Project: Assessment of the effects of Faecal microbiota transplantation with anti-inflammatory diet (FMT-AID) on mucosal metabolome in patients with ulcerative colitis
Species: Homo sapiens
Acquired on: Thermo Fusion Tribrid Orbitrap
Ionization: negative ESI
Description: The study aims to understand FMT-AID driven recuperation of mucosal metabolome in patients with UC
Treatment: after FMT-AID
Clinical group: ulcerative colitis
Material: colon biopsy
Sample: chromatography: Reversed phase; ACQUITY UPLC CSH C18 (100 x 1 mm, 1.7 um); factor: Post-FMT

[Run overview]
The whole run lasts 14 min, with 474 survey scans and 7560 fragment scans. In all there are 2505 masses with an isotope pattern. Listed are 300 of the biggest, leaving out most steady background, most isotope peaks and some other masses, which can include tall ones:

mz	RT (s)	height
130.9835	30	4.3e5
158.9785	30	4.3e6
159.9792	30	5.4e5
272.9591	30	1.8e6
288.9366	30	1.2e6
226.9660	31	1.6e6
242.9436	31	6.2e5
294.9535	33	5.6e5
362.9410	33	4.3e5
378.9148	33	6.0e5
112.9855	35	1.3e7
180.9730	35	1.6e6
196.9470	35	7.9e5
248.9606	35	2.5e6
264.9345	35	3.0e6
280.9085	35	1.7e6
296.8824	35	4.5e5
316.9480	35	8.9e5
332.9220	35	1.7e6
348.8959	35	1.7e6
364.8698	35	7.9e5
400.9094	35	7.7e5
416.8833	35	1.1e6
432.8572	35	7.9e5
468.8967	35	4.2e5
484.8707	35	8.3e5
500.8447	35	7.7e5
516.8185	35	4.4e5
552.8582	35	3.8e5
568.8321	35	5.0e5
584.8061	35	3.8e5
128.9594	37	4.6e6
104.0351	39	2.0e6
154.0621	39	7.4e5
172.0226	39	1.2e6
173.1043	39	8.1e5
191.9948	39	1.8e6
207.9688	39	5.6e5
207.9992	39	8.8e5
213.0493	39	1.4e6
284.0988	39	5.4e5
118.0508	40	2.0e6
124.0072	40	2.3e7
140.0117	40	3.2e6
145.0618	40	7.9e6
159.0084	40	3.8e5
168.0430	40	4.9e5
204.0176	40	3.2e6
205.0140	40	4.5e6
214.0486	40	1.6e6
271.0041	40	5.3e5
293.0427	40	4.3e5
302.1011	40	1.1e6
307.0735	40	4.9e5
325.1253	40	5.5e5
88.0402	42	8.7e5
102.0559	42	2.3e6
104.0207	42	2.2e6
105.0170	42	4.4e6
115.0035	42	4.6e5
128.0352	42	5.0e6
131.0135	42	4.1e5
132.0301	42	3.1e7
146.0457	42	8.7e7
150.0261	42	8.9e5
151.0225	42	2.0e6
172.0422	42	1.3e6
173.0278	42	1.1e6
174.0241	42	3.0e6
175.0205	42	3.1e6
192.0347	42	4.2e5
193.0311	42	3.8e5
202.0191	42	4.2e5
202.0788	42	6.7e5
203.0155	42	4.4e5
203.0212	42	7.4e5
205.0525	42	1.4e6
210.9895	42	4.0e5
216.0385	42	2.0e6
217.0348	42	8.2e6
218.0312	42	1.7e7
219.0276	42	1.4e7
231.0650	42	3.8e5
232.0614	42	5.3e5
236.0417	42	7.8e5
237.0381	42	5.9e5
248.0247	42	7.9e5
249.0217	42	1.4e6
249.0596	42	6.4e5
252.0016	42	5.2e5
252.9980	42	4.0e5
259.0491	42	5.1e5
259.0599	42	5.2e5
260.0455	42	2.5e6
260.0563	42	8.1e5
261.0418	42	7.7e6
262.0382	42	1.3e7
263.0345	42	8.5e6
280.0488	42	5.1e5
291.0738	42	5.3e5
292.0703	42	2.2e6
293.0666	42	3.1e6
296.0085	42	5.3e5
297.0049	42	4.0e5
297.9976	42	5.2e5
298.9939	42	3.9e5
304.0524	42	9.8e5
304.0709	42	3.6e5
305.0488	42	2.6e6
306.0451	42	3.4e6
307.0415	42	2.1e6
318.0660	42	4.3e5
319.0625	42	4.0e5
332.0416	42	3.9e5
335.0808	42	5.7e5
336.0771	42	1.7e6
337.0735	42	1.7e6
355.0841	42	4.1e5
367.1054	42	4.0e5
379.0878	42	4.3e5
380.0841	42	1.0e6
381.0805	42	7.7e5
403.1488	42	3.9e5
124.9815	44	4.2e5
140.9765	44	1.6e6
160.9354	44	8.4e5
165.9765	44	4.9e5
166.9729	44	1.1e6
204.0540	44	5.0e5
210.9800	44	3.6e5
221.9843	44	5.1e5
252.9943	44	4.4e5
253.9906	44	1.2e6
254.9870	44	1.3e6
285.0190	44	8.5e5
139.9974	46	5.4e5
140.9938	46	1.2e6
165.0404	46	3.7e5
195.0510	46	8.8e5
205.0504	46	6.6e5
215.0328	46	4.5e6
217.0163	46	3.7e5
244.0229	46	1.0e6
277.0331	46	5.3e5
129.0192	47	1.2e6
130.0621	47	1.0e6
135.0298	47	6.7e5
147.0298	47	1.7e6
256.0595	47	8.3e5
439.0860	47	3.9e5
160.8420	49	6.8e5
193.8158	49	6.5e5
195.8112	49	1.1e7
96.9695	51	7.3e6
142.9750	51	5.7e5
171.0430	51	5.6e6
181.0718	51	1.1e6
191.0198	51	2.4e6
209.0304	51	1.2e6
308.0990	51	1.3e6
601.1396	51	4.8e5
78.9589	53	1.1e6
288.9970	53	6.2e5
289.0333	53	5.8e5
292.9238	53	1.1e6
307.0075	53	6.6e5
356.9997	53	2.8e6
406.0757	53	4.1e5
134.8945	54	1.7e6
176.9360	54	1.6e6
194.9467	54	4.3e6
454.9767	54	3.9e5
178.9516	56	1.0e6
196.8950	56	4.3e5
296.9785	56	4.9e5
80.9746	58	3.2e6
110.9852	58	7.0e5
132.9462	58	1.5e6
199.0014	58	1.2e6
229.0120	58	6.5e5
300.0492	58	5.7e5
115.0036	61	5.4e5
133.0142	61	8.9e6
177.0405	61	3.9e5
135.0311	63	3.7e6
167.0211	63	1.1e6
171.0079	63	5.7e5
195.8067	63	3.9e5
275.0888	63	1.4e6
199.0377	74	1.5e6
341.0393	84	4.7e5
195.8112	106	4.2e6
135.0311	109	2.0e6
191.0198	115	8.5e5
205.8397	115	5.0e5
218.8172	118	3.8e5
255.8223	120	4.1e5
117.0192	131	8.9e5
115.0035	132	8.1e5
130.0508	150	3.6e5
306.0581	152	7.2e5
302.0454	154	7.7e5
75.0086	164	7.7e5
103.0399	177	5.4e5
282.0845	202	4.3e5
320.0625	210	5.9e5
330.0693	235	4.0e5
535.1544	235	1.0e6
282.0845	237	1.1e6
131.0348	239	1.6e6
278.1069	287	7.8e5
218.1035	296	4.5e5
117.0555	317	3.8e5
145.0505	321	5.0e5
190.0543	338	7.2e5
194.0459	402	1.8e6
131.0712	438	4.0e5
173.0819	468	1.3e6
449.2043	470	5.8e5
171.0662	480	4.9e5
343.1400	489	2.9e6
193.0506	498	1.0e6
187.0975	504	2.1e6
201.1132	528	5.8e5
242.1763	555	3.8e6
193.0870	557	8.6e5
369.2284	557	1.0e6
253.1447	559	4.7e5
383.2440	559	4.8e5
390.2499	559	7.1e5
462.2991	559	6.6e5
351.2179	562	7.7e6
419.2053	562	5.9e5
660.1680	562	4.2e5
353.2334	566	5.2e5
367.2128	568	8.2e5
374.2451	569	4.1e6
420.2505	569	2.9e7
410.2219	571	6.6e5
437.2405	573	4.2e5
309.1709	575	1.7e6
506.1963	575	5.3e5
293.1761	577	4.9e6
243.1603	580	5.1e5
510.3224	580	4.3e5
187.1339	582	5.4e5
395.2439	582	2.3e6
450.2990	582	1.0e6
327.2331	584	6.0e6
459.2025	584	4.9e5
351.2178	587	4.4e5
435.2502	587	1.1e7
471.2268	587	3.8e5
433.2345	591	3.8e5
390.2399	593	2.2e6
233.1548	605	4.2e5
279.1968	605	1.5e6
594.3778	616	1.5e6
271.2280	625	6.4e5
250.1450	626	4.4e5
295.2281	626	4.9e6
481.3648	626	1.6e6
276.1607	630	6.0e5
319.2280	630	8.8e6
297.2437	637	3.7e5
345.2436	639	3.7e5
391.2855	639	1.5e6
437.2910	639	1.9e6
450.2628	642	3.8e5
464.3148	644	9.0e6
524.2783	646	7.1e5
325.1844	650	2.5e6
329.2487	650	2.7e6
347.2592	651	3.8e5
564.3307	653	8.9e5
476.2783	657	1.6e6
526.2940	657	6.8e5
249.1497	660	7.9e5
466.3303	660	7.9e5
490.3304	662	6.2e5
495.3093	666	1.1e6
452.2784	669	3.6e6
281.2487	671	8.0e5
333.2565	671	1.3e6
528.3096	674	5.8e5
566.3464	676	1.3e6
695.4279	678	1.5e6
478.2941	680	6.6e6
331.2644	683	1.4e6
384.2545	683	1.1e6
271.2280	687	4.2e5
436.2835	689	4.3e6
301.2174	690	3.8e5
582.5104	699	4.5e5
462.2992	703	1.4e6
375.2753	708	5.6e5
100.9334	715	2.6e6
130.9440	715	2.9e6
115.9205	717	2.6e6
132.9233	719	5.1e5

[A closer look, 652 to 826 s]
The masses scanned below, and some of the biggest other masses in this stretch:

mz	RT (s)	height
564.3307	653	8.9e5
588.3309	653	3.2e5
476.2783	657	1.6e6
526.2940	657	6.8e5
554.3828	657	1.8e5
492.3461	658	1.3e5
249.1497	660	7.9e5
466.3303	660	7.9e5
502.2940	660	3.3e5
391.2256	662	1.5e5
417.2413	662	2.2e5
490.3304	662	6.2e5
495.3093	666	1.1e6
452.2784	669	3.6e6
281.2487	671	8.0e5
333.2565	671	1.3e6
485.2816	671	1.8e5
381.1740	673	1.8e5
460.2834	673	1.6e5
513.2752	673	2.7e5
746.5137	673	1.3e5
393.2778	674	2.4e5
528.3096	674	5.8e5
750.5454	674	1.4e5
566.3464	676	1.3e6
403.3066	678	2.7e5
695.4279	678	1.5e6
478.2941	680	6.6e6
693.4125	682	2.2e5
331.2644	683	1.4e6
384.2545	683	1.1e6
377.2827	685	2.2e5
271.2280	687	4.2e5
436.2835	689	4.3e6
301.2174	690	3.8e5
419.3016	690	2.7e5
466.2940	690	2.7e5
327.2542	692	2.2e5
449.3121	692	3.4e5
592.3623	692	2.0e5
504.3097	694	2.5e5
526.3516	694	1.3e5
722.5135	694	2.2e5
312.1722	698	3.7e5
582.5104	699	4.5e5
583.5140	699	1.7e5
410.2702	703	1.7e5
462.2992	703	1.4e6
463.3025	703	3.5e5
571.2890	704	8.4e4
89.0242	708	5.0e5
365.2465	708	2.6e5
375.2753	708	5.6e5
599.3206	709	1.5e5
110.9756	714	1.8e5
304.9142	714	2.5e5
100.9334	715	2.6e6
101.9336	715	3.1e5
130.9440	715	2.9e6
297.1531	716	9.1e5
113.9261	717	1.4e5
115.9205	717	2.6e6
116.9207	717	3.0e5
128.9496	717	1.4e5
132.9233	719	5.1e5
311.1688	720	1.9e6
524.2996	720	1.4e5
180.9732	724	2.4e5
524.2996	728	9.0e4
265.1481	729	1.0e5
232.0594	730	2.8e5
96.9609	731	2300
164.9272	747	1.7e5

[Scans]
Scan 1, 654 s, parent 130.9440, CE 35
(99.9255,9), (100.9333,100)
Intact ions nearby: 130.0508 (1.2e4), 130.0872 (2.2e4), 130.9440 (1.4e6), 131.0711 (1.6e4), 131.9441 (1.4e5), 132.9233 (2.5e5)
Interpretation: Likely inorganic or metal-containing ion. Confidence 0.80.

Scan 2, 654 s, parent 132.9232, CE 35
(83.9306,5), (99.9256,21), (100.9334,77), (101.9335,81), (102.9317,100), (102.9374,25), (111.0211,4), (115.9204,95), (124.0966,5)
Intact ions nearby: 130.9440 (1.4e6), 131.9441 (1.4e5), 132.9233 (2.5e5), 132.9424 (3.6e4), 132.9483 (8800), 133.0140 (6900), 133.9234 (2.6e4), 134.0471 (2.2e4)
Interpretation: Likely inorganic or metal-containing ion. Confidence 0.80.

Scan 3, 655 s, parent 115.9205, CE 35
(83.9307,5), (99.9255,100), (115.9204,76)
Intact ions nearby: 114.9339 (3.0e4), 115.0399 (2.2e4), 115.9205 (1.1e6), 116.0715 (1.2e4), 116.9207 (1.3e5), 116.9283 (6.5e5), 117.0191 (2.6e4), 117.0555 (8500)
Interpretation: Likely inorganic or metal-containing ion. Confidence 0.65.

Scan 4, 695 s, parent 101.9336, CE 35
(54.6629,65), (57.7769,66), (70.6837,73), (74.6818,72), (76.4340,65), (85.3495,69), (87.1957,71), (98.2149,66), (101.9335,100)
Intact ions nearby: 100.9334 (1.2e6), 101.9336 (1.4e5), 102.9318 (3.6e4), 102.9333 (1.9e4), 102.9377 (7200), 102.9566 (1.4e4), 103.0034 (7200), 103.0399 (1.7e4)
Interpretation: Likely inorganic or metal-containing ion. This scan alone may not settle the call. Confidence 0.78.

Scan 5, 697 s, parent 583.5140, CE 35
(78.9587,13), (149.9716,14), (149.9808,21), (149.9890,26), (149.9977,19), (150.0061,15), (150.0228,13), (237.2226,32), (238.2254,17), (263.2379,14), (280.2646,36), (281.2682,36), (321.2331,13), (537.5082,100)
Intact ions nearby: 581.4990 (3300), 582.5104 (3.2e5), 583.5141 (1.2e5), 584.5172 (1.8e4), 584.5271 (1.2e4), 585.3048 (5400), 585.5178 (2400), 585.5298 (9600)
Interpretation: The ion is C35H68NO5-. The selected precursor is its M+1 isotope peak.

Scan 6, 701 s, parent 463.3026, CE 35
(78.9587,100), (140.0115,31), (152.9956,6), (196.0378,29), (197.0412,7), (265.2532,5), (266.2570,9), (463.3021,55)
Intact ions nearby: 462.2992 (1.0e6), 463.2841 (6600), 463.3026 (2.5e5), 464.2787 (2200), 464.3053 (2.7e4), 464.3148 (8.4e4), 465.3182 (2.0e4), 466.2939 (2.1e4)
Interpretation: Probably LPE O-18:2, C23H46NO6P, as [M-H]-. The selected precursor is its M+1 isotope peak. Confidence 0.88.

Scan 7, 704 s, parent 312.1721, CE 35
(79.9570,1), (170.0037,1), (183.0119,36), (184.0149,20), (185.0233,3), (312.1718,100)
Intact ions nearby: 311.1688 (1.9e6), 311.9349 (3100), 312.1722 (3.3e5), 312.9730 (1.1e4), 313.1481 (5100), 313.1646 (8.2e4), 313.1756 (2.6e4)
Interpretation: Ion C17H27O3S-, likely [M-H]- of C17H28O3S; structure open. The selected precursor is its M+1 isotope peak. Confidence 0.93.

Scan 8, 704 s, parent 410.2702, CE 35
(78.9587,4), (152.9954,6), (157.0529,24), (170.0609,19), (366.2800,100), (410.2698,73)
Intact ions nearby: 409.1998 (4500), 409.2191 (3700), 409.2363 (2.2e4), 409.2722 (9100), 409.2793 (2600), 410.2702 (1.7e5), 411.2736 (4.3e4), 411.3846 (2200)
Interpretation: Ion C26H36NO3-, likely [M-H]- of C26H37NO3; structure open. Confidence 0.99.
Fragment ions:
  410.2698 C26H36NO3- (precursor)
  366.2800 C25H36NO- loss of CO2
  170.0609 C11H8NO-
  157.0529 C10H7NO-•

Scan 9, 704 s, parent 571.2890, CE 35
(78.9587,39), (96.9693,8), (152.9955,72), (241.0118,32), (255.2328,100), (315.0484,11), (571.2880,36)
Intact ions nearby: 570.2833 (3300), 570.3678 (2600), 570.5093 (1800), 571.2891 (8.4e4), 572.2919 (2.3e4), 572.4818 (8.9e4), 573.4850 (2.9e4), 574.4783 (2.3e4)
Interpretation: [M-H]- of LPI 16:0, C25H49O12P (rule-based lipid annotation).
Fragment ions:
  571.2880 C25H48O12P- (precursor)
  315.0484 C9H16O10P-
  255.2328 C16H31O2-
  241.0118 C6H10O8P-
  152.9955 C3H6O5P-
  96.9693 H2O4P-
  78.9587 O3P-

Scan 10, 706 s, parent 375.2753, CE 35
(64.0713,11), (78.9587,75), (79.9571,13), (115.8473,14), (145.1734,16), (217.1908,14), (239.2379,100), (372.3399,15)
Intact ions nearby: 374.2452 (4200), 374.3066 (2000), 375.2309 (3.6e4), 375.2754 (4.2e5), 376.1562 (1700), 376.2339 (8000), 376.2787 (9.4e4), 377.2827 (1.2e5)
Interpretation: Ion formula probably C20H39O6-.

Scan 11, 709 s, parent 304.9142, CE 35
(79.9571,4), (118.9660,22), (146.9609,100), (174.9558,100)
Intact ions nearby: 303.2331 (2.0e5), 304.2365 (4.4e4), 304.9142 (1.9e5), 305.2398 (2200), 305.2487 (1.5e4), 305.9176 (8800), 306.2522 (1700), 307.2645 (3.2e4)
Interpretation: Likely inorganic or metal-containing ion. Confidence 0.80.

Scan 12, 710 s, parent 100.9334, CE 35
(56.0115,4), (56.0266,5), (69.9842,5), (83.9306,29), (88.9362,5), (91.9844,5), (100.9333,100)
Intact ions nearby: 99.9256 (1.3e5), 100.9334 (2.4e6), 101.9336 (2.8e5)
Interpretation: Likely inorganic or metal-containing ion. Confidence 0.65.

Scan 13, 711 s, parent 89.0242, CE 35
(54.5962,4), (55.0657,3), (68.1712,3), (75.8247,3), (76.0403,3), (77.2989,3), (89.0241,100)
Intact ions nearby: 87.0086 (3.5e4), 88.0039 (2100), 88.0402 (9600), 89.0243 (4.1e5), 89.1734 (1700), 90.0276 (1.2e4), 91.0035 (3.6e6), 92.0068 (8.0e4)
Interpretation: The ion is C3H5O3-. This scan alone may not settle the call.

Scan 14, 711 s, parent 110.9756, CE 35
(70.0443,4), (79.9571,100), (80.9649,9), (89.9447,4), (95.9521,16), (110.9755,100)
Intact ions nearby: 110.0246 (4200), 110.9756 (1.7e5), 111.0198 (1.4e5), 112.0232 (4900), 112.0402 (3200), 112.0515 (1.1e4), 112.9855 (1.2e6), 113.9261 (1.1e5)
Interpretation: Likely Methyl bisulfate, COS(=O)(=O)O (CH4O4S, [M-H]-). Confidence 0.81.
Chance of each structure for CH4O4S [M-H]-:
  0.81 Methyl bisulfate, COS(=O)(=O)O
  0.19 something else
Fragment ions:
  110.9755 CH3O4S- (precursor)
  80.9649 HO3S- loss of CH2O

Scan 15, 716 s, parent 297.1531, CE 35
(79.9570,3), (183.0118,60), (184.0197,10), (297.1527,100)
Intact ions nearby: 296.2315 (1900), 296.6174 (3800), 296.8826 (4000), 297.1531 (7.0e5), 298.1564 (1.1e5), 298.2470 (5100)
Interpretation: The ion is C16H25O3S-. Confidence 1.00.
Fragment ions:
  297.1527 C16H25O3S- (precursor)
  184.0197 C8H8O3S-•
  183.0118 C8H7O3S-

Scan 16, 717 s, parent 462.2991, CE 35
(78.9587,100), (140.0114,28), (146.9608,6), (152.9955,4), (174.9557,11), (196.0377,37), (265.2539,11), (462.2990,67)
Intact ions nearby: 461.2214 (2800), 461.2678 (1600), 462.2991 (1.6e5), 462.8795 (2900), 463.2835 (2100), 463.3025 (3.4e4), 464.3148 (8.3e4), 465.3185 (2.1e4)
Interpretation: The ion is C23H45NO6P-. Confidence 1.00.
Fragment ions:
  462.2990 C23H45NO6P- (precursor)
  265.2539 C18H33O-
  196.0377 C5H11NO5P-
  152.9955 C3H6O5P-
  140.0114 C2H7NO4P-
  78.9587 O3P-

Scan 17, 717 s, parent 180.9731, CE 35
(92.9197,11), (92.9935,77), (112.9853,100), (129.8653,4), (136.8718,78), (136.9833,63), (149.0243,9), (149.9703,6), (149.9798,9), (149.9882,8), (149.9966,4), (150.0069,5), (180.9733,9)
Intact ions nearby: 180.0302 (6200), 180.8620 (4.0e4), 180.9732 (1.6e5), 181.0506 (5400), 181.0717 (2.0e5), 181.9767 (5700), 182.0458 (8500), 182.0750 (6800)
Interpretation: The ion is C3HF3NaO4-. Confidence 0.93. Class: Carboxylic acids and derivatives. This ion alone may not settle the call.
Fragment ions:
  180.9733 C3HF3NaO4- (precursor)
  136.9833 C2HF3NaO2- loss of CO2
  112.9853 C2F3O2- loss of CHNaO2

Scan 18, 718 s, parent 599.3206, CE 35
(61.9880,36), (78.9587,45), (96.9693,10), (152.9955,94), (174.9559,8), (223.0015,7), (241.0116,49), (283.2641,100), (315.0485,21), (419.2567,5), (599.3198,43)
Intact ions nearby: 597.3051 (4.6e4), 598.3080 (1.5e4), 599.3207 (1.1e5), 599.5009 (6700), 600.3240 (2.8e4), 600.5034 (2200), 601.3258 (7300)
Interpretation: Lipid: LPI 18:0 (C27H53O12P, [M-H]-).
Fragment ions:
  599.3198 C27H52O12P- (precursor)
  419.2567 C21H40O6P-
  315.0485 C9H16O10P-
  283.2641 C18H35O2-
  241.0116 C6H10O8P-
  223.0015 C6H8O7P-
  152.9955 C3H6O5P-
  96.9693 H2O4P-
  78.9587 O3P-

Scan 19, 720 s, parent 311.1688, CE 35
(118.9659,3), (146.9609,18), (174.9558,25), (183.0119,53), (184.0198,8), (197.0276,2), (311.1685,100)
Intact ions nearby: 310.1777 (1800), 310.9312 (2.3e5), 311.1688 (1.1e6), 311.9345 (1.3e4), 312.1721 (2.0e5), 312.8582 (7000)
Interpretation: The ion is C17H27O3S-. Confidence 1.00. Class: Benzene and substituted derivatives.
Fragment ions:
  311.1685 C17H27O3S- (precursor)
  197.0276 C9H9O3S-
  184.0198 C8H8O3S-•
  183.0119 C8H7O3S-

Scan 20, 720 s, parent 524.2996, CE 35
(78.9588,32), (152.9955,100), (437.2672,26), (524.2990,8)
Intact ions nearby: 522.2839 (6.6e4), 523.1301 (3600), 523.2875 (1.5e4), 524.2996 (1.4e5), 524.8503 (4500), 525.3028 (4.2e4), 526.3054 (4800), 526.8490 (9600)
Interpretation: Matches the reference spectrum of LPS 18:0: C24H48NO9P, ion [M-H]-.
Fragment ions:
  524.2990 C24H47NO9P- (precursor)
  437.2672 C21H42O7P- loss of C3H5NO2
  152.9955 C3H6O5P-
  78.9588 O3P-

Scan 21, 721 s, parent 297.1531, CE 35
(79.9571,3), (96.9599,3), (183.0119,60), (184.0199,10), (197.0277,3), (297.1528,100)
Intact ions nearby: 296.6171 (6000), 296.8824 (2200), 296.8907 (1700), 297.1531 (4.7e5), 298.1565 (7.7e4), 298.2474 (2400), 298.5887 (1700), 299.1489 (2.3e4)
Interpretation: The ion is C16H25O3S-. Confidence 1.00.
Fragment ions:
  297.1528 C16H25O3S- (precursor)
  197.0277 C9H9O3S-
  184.0199 C8H8O3S-•
  183.0119 C8H7O3S-

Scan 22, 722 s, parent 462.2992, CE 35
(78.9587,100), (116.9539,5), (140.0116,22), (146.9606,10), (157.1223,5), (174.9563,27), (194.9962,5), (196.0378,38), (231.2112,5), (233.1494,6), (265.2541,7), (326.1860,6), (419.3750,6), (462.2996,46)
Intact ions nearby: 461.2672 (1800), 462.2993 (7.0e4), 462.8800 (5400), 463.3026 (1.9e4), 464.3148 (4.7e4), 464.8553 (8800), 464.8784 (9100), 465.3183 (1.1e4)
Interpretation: The ion is C23H45NO6P-. Confidence 0.99.
Fragment ions:
  462.2996 C23H45NO6P- (precursor)
  265.2541 C18H33O-
  231.2112 C17H27-
  196.0378 C5H11NO5P-
  157.1223 C9H17O2-
  140.0116 C2H7NO4P-
  78.9587 O3P-

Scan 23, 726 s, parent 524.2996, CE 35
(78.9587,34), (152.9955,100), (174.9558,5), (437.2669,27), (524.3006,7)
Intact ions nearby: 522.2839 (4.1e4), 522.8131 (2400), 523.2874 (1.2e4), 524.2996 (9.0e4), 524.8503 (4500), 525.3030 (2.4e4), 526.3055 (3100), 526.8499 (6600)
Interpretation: C24H48NO9P, seen as [M-H]-: LPS 18:0.
Fragment ions:
  524.3006 C24H47NO9P- (precursor)
  437.2669 C21H42O7P- loss of C3H5NO2
  152.9955 C3H6O5P-
  78.9587 O3P-

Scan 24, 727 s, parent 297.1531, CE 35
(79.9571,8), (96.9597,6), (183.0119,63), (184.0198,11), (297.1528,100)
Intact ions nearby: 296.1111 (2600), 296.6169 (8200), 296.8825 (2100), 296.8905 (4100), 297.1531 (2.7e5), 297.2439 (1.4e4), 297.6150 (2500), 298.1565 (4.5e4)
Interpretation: Ion C16H25O3S-, likely [M-H]- of C16H26O3S; structure open. Confidence 0.98.
Chance of each structure for C16H26O3S [M-H]-:
  0.18 4-decan-3-ylbenzenesulfonic acid, CCCCCCCC(CC)c1ccc(S(=O)(=O)O)cc1
  0.07 4-decan-2-ylbenzenesulfonic acid, CCCCCCCCC(C)c1ccc(S(=O)(=O)O)cc1
  0.05 4-decylbenzenesulfonic acid, CCCCCCCCCCc1ccc(S(=O)(=O)O)cc1
  0.04 4-decan-5-ylbenzenesulfonic acid, CCCCCC(CCCC)c1ccc(S(=O)(=O)O)cc1
  0.04 C10-LAS, CCCCCCC(CCC)c1ccc(S(=O)(=O)O)cc1
  0.62 something else
Fragment ions:
  297.1528 C16H25O3S- (precursor)
  184.0198 C8H8O3S-•
  183.0119 C8H7O3S-

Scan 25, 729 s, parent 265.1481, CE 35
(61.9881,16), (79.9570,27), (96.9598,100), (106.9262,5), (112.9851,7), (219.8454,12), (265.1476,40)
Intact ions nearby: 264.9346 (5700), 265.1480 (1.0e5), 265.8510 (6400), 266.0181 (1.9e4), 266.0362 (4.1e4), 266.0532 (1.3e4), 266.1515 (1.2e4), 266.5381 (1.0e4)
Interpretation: The ion is C12H25O4S-. Confidence 1.00.
Fragment ions:
  265.1476 C12H25O4S- (precursor)
  96.9598 HO4S-

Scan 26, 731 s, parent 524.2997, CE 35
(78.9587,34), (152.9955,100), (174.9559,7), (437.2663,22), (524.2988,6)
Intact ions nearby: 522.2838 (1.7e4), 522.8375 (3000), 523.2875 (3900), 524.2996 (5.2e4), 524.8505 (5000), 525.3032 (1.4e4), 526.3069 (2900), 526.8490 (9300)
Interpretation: The ion is C24H47NO9P-. Confidence 1.00.
Fragment ions:
  524.2988 C24H47NO9P- (precursor)
  437.2663 C21H42O7P- loss of C3H5NO2
  152.9955 C3H6O5P-
  78.9587 O3P-

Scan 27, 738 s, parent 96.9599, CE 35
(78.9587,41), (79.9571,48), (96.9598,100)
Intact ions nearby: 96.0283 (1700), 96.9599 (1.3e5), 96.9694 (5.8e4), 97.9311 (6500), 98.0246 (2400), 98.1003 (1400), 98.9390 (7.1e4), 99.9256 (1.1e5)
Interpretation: The ion is HO4S-. May be an in-source fragment. Confidence 0.96.

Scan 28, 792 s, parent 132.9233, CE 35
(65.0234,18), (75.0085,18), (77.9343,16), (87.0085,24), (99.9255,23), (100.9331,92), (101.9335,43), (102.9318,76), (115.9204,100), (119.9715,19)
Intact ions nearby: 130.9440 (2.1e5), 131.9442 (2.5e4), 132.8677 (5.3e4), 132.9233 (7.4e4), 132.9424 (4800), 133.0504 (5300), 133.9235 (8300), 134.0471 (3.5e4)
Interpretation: Likely inorganic or metal-containing ion. Confidence 0.80.

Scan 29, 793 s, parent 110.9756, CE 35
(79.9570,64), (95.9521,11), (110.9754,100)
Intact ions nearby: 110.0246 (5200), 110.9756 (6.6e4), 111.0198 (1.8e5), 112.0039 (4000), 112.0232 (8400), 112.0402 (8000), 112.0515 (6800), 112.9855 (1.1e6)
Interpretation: Likely Methyl bisulfate, COS(=O)(=O)O (CH4O4S, [M-H]-). Confidence 0.81. The spectrum may be mixed.
Chance of each structure for CH4O4S [M-H]-:
  0.81 Methyl bisulfate, COS(=O)(=O)O
  0.19 something else

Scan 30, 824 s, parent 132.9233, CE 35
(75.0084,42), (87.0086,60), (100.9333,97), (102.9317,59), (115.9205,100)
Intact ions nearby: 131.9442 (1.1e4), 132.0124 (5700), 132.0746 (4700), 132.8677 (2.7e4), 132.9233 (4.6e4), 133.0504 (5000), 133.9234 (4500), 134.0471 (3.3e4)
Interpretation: Likely inorganic or metal-containing ion. Confidence 0.80.

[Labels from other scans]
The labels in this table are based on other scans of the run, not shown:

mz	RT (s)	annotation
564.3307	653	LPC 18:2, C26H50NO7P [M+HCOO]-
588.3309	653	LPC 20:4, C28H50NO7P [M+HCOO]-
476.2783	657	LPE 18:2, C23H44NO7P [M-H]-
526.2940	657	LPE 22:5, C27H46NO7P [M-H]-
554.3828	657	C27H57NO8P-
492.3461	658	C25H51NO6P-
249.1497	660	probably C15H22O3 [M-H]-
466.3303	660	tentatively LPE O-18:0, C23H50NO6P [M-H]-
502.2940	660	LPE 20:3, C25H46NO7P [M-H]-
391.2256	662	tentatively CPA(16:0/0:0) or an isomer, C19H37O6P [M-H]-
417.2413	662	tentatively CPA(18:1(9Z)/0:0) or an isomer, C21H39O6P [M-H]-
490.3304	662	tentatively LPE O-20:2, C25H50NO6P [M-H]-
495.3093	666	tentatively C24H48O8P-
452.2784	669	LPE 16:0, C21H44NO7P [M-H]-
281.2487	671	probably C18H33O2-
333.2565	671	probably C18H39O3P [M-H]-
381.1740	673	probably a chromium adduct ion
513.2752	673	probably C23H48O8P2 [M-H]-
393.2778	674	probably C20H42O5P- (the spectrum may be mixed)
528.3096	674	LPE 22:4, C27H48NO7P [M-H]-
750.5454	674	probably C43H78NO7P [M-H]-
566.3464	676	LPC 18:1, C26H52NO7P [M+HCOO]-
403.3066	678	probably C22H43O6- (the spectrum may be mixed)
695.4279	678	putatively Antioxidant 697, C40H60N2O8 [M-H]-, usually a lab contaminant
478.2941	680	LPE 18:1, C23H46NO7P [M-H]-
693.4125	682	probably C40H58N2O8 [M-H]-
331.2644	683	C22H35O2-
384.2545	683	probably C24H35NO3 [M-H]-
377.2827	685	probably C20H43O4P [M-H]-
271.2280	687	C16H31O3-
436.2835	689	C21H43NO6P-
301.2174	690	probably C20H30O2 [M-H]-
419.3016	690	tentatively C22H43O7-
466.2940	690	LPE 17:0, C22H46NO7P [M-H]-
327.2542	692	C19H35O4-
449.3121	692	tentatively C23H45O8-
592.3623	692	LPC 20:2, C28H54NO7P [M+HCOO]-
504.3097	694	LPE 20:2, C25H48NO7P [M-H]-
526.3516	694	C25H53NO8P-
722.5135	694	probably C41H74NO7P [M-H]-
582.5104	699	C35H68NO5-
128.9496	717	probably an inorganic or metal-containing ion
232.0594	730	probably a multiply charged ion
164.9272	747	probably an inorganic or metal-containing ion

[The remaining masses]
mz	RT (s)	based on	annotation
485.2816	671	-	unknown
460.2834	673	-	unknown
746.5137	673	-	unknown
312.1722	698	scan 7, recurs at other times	perhaps an isotope peak of C17H27O3S- (perhaps background, or a peak's tail)
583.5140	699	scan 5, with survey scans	probably an isotope peak of 582.5104
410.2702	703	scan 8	probably C26H37NO3 [M-H]-
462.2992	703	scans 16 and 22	C23H45NO6P-
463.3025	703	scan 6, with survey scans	probably an isotope peak of 462.2992
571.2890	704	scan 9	LPI 16:0, C25H49O12P [M-H]-
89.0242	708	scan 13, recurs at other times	probably C3H5O3- (perhaps background, or a peak's tail)
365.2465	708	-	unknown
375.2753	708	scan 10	tentatively C20H39O6-
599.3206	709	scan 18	LPI 18:0, C27H53O12P [M-H]-
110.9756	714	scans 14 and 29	likely Methyl bisulfate, CH4O4S [M-H]-
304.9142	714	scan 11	probably an inorganic or metal-containing ion
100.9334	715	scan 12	probably an inorganic or metal-containing ion
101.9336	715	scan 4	probably an inorganic or metal-containing ion
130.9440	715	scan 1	probably an inorganic or metal-containing ion
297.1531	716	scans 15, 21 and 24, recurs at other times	probably C16H26O3S [M-H]- (perhaps background, or a peak's tail)
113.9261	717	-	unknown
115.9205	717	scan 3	probably an inorganic or metal-containing ion
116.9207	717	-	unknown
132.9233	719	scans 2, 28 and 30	probably an inorganic or metal-containing ion
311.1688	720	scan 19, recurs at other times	C17H27O3S- (perhaps background, or a peak's tail)
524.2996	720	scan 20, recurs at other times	putatively LPS 18:0, C24H48NO9P [M-H]- (perhaps background, or a peak's tail)
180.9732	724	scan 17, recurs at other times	probably C3HF3NaO4- (perhaps background, or a peak's tail)
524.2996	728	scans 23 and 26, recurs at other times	putatively LPS 18:0, C24H48NO9P [M-H]- (perhaps background, or a peak's tail)
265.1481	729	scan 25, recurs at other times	C12H25O4S- (perhaps background, or a peak's tail)
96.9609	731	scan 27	probably HO4S-